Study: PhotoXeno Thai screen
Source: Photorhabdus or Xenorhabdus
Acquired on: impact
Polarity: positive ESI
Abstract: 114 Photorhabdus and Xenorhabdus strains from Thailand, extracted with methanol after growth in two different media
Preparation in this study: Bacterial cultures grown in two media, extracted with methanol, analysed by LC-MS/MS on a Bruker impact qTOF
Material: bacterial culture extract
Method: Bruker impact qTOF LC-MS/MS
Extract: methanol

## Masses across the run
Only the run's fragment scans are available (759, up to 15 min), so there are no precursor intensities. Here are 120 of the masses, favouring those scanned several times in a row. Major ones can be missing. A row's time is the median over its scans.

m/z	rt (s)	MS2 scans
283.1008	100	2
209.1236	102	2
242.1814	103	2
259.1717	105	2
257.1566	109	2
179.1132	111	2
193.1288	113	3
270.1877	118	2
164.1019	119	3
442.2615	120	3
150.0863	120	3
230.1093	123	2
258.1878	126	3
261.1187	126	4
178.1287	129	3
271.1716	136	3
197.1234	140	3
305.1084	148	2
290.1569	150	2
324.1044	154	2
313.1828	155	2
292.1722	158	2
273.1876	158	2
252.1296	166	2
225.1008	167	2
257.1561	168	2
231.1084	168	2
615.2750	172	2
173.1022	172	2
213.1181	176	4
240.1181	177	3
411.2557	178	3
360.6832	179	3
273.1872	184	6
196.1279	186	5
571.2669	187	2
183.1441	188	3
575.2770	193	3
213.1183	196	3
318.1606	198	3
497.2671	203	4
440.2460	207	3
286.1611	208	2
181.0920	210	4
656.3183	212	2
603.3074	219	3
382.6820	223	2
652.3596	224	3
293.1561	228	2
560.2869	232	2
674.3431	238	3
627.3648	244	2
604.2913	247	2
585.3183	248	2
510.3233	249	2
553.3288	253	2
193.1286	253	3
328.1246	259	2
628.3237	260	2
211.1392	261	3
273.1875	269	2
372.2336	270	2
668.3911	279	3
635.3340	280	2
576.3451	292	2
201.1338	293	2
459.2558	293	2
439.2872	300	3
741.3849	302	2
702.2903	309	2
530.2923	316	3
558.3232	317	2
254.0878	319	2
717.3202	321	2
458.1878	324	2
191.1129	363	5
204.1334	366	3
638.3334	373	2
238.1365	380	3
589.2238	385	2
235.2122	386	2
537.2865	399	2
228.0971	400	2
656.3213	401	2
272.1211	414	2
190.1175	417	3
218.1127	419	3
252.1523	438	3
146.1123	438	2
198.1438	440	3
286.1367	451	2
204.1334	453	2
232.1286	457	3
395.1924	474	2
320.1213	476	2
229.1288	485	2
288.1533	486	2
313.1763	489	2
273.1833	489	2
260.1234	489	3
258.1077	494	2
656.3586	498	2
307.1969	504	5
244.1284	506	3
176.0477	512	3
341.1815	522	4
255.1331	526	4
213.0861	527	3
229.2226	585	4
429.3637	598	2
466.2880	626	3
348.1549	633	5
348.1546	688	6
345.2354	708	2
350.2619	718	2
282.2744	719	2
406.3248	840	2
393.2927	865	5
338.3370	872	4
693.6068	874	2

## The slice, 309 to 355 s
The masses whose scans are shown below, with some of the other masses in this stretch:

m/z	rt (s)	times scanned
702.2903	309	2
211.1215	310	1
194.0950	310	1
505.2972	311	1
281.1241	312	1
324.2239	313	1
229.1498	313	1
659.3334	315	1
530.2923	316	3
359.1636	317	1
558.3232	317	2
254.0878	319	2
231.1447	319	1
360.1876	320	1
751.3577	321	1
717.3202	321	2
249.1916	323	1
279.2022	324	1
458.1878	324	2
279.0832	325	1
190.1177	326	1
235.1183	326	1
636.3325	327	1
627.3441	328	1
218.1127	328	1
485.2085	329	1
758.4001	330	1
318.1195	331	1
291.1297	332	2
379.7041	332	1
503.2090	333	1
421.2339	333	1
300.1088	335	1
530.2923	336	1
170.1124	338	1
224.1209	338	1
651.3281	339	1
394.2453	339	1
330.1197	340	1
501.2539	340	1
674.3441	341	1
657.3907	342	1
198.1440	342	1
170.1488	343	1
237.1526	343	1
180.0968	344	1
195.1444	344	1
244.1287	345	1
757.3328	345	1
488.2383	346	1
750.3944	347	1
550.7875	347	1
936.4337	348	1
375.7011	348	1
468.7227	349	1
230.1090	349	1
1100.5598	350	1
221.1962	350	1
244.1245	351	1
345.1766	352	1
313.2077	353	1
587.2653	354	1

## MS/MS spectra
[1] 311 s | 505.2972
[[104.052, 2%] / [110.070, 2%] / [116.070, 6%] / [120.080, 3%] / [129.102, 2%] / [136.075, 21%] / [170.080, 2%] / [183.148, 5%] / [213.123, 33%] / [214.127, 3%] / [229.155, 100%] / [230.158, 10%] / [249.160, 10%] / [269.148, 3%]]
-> [M+H]+ of C26H40N4O6; a weak lead is CCC(C)C(NC(=O)C1CCCN1C(=O)C(NC(=O)C(N)Cc1ccc(O)cc1)C(C)CC)C(=O)O or something close to it.
Structure candidates for C26H40N4O6 [M+H]+, most likely first:
- CCC(C)C(NC(=O)C1CCCN1C(=O)C(NC(=O)C(N)Cc1ccc(O)cc1)C(C)CC)C(=O)O (38%)
- CCC(C)C(NC(=O)C1CCCN1C(=O)C(CC(C)C)NC(=O)C(N)Cc1ccc(O)cc1)C(=O)O (in silico) (3%)
- CCC(C)C(NC(=O)C(N)Cc1ccc(O)cc1)C(=O)N1CCCC1C(=O)NC(CC(C)C)C(=O)O (in silico) (3%)
- other (56%)
Annotated peaks:
- 116.070: C5H10NO2+
- 136.075: C8H10NO+
- 183.148: C10H19N2O+
- 213.123: C10H17N2O3+

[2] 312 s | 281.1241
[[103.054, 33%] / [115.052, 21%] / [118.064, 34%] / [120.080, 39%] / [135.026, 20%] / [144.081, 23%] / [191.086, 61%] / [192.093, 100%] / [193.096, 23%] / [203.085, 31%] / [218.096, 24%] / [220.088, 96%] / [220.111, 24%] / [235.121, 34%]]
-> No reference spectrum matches. Candidate ion formulas, none certain: C17H17N2O2+ 0.44. Losses from the precursor: CH2O2 to 235.121.

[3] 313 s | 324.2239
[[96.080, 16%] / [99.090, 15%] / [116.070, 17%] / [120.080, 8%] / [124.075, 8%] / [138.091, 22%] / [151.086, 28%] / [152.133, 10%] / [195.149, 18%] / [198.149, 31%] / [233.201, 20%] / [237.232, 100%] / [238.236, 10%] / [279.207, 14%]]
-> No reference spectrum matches. Candidate ion formulas, none certain: C17H30N3O3+ 0.10. Small ions: 116.070 C5H10NO2+, 99.090 C5H11N2+.

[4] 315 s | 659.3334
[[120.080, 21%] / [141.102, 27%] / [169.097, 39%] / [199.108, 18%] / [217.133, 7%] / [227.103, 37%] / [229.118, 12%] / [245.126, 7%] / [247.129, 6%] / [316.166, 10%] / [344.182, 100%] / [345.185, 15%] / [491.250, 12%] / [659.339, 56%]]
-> C32H47N6O9+; most likely C32H46N6O9 as [M+H]+. No structure assigned.
Structure candidates for C32H46N6O9 [M+H]+, most likely first:
- CC(N)C(=O)N1CCCC1C(=O)NC(Cc1ccccc1)C(=O)N1CCCC1C(=O)NC(CCC(=O)O)C(=O)NC(C(=O)O)C(C)C (in silico) (23%)
- other (77%)
Annotated peaks:
- 141.102: C7H13N2O+
- 169.097: C8H13N2O2+
- 199.108: C9H15N2O3+
- 217.133: C13H17N2O+
- 245.126: C14H17N2O2+
- 659.339: precursor

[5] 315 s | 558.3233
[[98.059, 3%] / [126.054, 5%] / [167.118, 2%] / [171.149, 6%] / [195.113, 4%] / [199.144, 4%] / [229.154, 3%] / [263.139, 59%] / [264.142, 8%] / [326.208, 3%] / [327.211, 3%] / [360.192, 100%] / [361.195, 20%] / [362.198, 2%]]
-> [M+H]+ of C29H43N5O6; probably CC(C)C(N)C(=O)NC(C(=O)N1CCCC1C(=O)N1CCCC1C(=O)NC(Cc1ccccc1)C(=O)O)C(C)C or a near isomer. Likely class: Polypeptides.
Annotated peaks:
- 126.054: C6H8NO2+
- 171.149: C9H19N2O+
- 199.144: C10H19N2O2+
- 360.192: C19H26N3O4+ loss of C10H18N2O2

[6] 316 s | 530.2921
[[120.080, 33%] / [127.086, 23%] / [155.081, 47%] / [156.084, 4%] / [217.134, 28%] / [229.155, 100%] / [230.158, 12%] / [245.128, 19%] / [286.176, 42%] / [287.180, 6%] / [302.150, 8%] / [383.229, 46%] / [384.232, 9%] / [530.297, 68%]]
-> C27H40N5O6+; most likely C27H39N5O6 as [M+H]+. No structure assigned. Likely class: Polypeptides.
Annotated peaks:
- 127.086: C6H11N2O+
- 155.081: C7H11N2O2+
- 217.134: C13H17N2O+
- 302.150: C16H20N3O3+
- 530.297: precursor

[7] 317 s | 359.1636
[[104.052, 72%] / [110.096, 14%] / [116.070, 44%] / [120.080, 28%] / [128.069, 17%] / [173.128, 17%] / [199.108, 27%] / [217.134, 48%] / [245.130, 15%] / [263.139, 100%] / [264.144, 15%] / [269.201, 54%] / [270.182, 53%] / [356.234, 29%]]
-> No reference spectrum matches. Formula: undetermined. Small ions: 116.070 C5H10NO2+, 110.096 C7H12N+.

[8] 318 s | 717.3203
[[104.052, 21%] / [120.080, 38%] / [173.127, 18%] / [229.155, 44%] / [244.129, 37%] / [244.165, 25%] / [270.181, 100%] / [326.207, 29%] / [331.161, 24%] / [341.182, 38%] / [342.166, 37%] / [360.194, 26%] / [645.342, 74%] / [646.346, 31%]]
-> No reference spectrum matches. Formula: undetermined.

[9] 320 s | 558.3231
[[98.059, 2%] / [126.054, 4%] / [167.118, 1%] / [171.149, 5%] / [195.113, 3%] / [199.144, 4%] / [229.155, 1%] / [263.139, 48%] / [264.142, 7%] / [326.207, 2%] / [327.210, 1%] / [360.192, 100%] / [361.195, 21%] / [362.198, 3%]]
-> [M+H]+ of C29H43N5O6; probably CC(C)C(N)C(=O)NC(C(=O)N1CCCC1C(=O)N1CCCC1C(=O)NC(Cc1ccccc1)C(=O)O)C(C)C or a near isomer. Likely class: Polypeptides.
Annotated peaks:
- 126.054: C6H8NO2+
- 171.149: C9H19N2O+
- 360.192: C19H26N3O4+ loss of C10H18N2O2

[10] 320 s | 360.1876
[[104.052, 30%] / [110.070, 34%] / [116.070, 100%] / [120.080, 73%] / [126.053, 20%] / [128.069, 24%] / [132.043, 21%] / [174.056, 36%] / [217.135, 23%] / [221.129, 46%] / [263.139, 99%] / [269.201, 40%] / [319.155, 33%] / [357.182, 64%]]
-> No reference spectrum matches. Formula: undetermined. Small ions: 116.070 C5H10NO2+.

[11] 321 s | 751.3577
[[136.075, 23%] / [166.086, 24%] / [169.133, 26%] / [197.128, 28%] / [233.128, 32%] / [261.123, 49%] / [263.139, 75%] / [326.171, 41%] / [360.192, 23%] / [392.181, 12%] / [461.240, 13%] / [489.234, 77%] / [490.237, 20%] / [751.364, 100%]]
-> [M+H]+ of C38H50N6O10; probably CC(C)C(NC(=O)C1CCCN1C(=O)C(N)Cc1ccc(O)cc1)C(=O)NC(CCC(=O)O)C(=O)N1CCCC1C(=O)NC(Cc1ccccc1)C(=O)O or a near isomer.
Annotated peaks:
- 136.075: C8H10NO+
- 166.086: C9H12NO2+
- 169.133: C9H17N2O+
- 197.128: C10H17N2O2+
- 751.364: precursor

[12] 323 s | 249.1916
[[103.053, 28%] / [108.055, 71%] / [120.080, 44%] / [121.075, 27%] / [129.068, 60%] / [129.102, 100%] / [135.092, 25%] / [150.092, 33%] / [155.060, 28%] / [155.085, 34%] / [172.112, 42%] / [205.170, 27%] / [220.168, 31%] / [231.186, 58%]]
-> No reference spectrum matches. Candidate ion formulas, none certain: C15H25N2O+ 0.22.

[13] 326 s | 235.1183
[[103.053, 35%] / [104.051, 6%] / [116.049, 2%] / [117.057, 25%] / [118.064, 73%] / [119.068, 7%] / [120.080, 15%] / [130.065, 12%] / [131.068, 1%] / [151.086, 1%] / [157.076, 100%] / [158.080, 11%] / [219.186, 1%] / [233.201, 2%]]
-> Ion formula probably C16H15N2+.
Annotated peaks:
- 103.053: C8H7+ loss of C8H8N2
- 104.051: C7H6N+ loss of C9H9N
- 118.064: C8H8N+ loss of C8H7N
- 130.065: C9H8N+ loss of C7H7N
- 157.076: C10H9N2+ loss of C6H6

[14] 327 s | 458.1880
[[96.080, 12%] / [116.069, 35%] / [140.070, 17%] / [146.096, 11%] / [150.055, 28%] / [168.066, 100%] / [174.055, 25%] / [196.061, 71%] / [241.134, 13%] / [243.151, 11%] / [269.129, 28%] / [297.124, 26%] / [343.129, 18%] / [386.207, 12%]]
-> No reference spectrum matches. Candidate ion formulas, none certain: C23H28N3O7+ 0.09. Small ions: 116.069 C5H10NO2+.

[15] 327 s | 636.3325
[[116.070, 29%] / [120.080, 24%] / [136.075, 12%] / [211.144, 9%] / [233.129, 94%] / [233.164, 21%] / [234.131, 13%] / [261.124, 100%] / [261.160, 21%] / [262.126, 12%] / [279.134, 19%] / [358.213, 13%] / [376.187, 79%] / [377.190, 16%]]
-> Ion formula probably C34H46N5O7+. This scan alone may not settle the call.
Annotated peaks:
- 116.070: C5H10NO2+
- 136.075: C8H10NO+
- 211.144: C11H19N2O2+
- 233.164: C14H21N2O+

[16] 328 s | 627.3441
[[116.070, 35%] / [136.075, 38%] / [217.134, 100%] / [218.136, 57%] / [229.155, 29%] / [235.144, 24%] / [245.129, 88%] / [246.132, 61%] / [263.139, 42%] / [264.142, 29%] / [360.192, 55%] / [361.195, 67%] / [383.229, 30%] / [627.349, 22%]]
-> [M+H]+ of C32H46N6O7; a weak lead is Isoleucine, L-prolyl-phenylalanyl-prolylglycyl-prolyl-, CCC(C)C(NC(=O)C1CCCN1C(=O)CNC(=O)C1CCCN1C(=O)C(Cc1ccccc1)NC(=O)C1CCCN1)C(=O)O or something close to it.
Structure candidates for C32H46N6O7 [M+H]+, most likely first:
- Isoleucine, L-prolyl-phenylalanyl-prolylglycyl-prolyl-, CCC(C)C(NC(=O)C1CCCN1C(=O)CNC(=O)C1CCCN1C(=O)C(Cc1ccccc1)NC(=O)C1CCCN1)C(=O)O (26%)
- other (74%)
Annotated peaks:
- 116.070: C5H10NO2+
- 136.075: C8H10NO+
- 217.134: C13H17N2O+
- 627.349: precursor

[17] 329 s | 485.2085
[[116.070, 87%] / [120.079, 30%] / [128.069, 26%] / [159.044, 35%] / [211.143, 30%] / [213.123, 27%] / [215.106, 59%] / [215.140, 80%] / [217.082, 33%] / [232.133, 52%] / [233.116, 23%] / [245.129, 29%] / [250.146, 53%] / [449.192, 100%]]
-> C22H33N2O10+; most likely C22H32N2O10 as [M+H]+. No structure assigned. This scan alone may not settle the call.
Structure candidates for C22H32N2O10 [M+H]+, most likely first:
- CC(=O)NC(CC(=O)O)C(O)C(O)C(=O)NC(CC(C)C)C(O)Cc1cccc(O)c1C(=O)O (in silico) (16%)
- other (84%)
Annotated peaks:
- 116.070: C5H10NO2+
- 128.069: C6H10NO2+
- 159.044: C10H7O2+
- 211.143: C11H19N2O2+
- 213.123: C10H17N2O3+
- 215.106: C14H15O2+
- 217.082: C8H13N2O5+
- 232.133: C14H18NO2+
- 233.116: C14H17O3+
- 449.192: C22H29N2O8+ loss of 2 H2O

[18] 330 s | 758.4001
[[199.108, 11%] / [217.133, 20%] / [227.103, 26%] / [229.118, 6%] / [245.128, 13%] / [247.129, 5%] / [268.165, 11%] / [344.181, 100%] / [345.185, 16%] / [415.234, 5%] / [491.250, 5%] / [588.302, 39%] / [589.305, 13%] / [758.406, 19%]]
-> C37H56N7O10+; most likely C37H55N7O10 as [M+H]+. No structure assigned. Likely class: Carboxylic acids and derivatives.
Structure candidates for C37H55N7O10 [M+H]+, most likely first:
- CC(NC(=O)C(N)C(C)C)C(=O)N1CCCC1C(=O)NC(Cc1ccccc1)C(=O)N1CCCC1C(=O)NC(CCC(=O)O)C(=O)NC(C(=O)O)C(C)C (in silico) (22%)
- other (78%)
Annotated peaks:
- 199.108: C9H15N2O3+
- 217.133: C13H17N2O+
- 758.406: precursor

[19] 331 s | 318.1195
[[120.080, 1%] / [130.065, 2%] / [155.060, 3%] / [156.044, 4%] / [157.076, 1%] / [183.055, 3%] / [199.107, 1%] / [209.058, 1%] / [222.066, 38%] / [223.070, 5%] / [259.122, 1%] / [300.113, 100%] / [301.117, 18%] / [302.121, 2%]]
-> Ion formula probably C19H16N3O2+.
Annotated peaks:
- 300.113: C19H14N3O+ loss of H2O

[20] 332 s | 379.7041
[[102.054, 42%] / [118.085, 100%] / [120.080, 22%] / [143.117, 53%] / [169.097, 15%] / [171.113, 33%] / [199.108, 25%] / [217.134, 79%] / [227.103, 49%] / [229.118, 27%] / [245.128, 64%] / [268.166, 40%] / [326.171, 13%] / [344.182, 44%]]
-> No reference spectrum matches. Formula: undetermined. Small ions: 118.085 C5H12NO2+, 102.054 C4H8NO2+.

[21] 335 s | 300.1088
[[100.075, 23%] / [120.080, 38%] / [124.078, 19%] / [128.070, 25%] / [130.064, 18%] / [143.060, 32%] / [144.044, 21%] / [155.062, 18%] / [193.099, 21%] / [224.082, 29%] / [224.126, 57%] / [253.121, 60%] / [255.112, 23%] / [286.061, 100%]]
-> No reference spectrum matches. Formula: undetermined. Losses from the precursor: C6H8O6 to 124.078.

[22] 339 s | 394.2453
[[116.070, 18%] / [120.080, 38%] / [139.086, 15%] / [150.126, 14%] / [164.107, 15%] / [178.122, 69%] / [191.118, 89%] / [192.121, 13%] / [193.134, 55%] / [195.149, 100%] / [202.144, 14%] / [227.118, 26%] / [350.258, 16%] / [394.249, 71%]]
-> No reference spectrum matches. Candidate ion formulas, none certain: C24H32N3O2+ 0.64; C21H36N3O2S+ 0.10. The first would be C24H31N3O2 as [M+H]+. Under C24H32N3O2+: assigned ions: 350.258 C23H32N3+, 227.118 C14H15N2O+, 195.149 C11H19N2O+, 193.134 C11H17N2O+, 191.118 C11H15N2O+, 178.122 C11H16NO+, 164.107 C10H14NO+, 150.126 C10H16N+, 139.086 C7H11N2O+, 116.070 C5H10NO2+. Losses from the precursor: CO2 to 350.258.

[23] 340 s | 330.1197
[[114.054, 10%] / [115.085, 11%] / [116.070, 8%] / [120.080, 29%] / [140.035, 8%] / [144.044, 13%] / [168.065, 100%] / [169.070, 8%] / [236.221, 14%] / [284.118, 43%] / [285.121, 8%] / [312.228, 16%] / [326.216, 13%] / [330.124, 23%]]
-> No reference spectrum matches. Formula: undetermined. Losses from the precursor: C6H10O5 to 168.065. Small ions: 116.070 C5H10NO2+, 115.085 C5H11N2O+.

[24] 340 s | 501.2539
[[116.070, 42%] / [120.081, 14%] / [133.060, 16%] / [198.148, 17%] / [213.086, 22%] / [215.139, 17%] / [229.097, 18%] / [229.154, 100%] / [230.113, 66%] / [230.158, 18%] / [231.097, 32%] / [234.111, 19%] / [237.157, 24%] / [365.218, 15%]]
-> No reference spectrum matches. Formula: undetermined. Small ions: 116.070 C5H10NO2+.

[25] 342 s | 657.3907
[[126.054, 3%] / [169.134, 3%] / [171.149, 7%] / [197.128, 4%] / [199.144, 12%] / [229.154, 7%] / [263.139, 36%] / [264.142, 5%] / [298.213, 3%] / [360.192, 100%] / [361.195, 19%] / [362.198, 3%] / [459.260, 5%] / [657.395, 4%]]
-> [M+H]+ of C34H52N6O7; probably CC(C)C(N)C(=O)NC(C(=O)NC(C(=O)N1CCCC1C(=O)N1CCCC1C(=O)NC(Cc1ccccc1)C(=O)O)C(C)C)C(C)C or a near isomer.
Annotated peaks:
- 171.149: C9H19N2O+
- 197.128: C10H17N2O2+
- 199.144: C10H19N2O2+
- 229.154: C11H21N2O3+
- 459.260: C24H35N4O5+ loss of C10H18N2O2
- 657.395: precursor

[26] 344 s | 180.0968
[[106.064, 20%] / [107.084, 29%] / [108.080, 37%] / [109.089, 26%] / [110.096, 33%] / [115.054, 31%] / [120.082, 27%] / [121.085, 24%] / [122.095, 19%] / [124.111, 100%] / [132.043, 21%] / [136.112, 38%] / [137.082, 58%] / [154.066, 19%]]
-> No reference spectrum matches. Formula: undetermined. Small ions: 121.085 C5H13O3+.

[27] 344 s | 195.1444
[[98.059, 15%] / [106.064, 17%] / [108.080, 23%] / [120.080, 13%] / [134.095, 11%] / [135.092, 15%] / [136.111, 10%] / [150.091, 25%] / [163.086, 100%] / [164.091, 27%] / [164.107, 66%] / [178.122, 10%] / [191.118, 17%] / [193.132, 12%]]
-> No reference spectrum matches. Formula: undetermined.

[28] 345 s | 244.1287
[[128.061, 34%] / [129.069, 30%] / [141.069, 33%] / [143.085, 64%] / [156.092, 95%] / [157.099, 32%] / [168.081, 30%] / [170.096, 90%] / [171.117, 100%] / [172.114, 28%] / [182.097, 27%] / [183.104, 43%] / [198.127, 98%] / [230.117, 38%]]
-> C15H18NO2+; most likely C15H17NO2 as [M+H]+. No structure assigned.
Annotated peaks:
- 129.069: C10H9+ loss of C5H9NO2
- 141.069: C11H9+ loss of C4H9NO2
- 143.085: C11H11+ loss of C4H7NO2
- 157.099: C12H13+ loss of C3H5NO2
- 168.081: C12H10N+ loss of C3H8O2
- 170.096: C12H12N+ loss of C3H6O2
- 171.117: C13H15+ loss of C2H3NO2
- 182.097: C13H12N+ loss of C2H6O2
- 198.127: C14H16N+ loss of CH2O2
- 230.117: C14H16NO2+ loss of CH2

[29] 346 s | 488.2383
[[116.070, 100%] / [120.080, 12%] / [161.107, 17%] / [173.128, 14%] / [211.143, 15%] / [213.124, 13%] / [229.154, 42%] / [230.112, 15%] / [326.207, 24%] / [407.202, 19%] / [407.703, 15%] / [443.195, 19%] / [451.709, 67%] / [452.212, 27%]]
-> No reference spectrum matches. Formula: undetermined. Small ions: 116.070 C5H10NO2+.

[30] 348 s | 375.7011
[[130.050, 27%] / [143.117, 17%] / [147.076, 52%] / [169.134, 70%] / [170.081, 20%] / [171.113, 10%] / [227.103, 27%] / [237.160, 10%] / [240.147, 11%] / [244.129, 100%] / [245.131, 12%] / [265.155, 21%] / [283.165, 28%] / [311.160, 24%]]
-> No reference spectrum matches. Formula: undetermined.

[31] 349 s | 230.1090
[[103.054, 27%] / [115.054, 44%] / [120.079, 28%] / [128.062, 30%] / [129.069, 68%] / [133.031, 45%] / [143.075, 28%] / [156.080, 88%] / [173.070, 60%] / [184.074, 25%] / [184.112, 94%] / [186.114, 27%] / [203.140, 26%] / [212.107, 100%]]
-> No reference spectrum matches. Formula: undetermined.

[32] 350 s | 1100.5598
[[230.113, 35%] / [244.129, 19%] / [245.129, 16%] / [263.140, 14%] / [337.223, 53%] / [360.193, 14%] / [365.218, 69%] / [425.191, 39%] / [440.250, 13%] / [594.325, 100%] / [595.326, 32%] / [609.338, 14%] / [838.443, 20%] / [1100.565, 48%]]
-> Ion formula C55H78N11O13+; adduct and structure open.

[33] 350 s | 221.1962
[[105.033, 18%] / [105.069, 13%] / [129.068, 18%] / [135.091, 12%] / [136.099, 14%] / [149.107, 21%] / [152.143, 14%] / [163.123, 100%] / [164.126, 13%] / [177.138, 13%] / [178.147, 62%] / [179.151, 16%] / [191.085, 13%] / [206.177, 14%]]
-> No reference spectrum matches. Formula: undetermined.

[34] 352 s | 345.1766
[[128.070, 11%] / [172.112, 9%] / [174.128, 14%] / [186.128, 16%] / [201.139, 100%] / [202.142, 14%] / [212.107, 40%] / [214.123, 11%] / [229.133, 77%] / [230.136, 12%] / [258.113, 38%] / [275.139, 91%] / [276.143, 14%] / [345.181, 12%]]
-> Ion formula probably C19H25N2O4+.
Annotated peaks:
- 128.070: C6H10NO2+
- 172.112: C12H14N+ loss of C7H11NO4
- 174.128: C12H16N+ loss of C7H9NO4
- 186.128: C13H16N+ loss of C6H9NO4
- 201.139: C13H17N2+ loss of C6H8O4
- 212.107: C14H14NO+ loss of C5H11NO3
- 214.123: C14H16NO+ loss of C5H9NO3
- 229.133: C14H17N2O+ loss of C5H8O3
- 258.113: C15H16NO3+ loss of C4H9NO
- 275.139: C15H19N2O3+ loss of C4H6O
- 345.181: precursor

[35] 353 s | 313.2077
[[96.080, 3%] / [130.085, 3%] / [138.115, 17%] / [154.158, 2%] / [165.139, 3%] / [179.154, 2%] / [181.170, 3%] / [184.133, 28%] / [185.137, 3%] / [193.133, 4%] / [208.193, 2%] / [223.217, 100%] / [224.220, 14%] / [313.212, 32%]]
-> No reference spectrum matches. Candidate ion formulas, none certain: C16H29N2O4+ 0.11.

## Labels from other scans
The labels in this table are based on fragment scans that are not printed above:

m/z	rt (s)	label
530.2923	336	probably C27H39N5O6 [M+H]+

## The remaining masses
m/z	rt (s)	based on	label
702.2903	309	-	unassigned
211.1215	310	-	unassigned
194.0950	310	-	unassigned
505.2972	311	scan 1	tentatively CCC(C)C(NC(=O)C1CCCN1C(=O)C(NC(=O)C(N)Cc1ccc(O)cc1)C(C)CC)C(=O)O or an isomer, C26H40N4O6 [M+H]+
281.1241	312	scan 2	unassigned
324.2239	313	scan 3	unassigned
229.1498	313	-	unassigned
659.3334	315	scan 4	probably C32H46N6O9 [M+H]+
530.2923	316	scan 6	probably C27H39N5O6 [M+H]+
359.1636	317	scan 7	unassigned
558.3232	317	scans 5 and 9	likely CC(C)C(N)C(=O)NC(C(=O)N1CCCC1C(=O)N1CCCC1C(=O)NC(Cc1ccccc1)C(=O)O)C(C)C or an isomer, C29H43N5O6 [M+H]+
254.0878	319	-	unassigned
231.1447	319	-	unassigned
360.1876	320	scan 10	unassigned
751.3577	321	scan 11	likely CC(C)C(NC(=O)C1CCCN1C(=O)C(N)Cc1ccc(O)cc1)C(=O)NC(CCC(=O)O)C(=O)N1CCCC1C(=O)NC(Cc1ccccc1)C(=O)O or an isomer, C38H50N6O10 [M+H]+
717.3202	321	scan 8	unassigned
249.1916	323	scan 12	unassigned
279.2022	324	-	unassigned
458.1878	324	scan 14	unassigned
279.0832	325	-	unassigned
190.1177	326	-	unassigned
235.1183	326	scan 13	tentatively C16H15N2+
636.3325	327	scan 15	tentatively C34H46N5O7+
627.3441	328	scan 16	tentatively Isoleucine, L-prolyl-phenylalanyl-prolylglycyl-prolyl- or an isomer, C32H46N6O7 [M+H]+
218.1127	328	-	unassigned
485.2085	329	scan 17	probably C22H32N2O10 [M+H]+
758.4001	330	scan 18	probably C37H55N7O10 [M+H]+
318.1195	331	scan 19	tentatively C19H16N3O2+
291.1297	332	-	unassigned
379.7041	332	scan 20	unassigned
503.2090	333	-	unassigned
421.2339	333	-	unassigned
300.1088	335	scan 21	unassigned
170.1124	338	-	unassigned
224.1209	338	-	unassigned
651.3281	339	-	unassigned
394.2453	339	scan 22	unassigned
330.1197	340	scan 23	unassigned
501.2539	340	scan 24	unassigned
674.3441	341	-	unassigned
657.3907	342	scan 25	likely CC(C)C(N)C(=O)NC(C(=O)NC(C(=O)N1CCCC1C(=O)N1CCCC1C(=O)NC(Cc1ccccc1)C(=O)O)C(C)C)C(C)C or an isomer, C34H52N6O7 [M+H]+
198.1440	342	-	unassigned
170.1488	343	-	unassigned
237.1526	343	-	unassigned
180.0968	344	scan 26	unassigned
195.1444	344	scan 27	unassigned
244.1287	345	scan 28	probably C15H17NO2 [M+H]+
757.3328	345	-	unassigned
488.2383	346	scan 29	unassigned
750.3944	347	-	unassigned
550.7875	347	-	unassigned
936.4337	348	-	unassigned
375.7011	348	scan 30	unassigned
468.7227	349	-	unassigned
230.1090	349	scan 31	unassigned
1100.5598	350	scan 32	C55H78N11O13+
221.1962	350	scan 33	unassigned
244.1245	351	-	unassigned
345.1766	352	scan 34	tentatively C19H25N2O4+
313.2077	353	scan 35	unassigned
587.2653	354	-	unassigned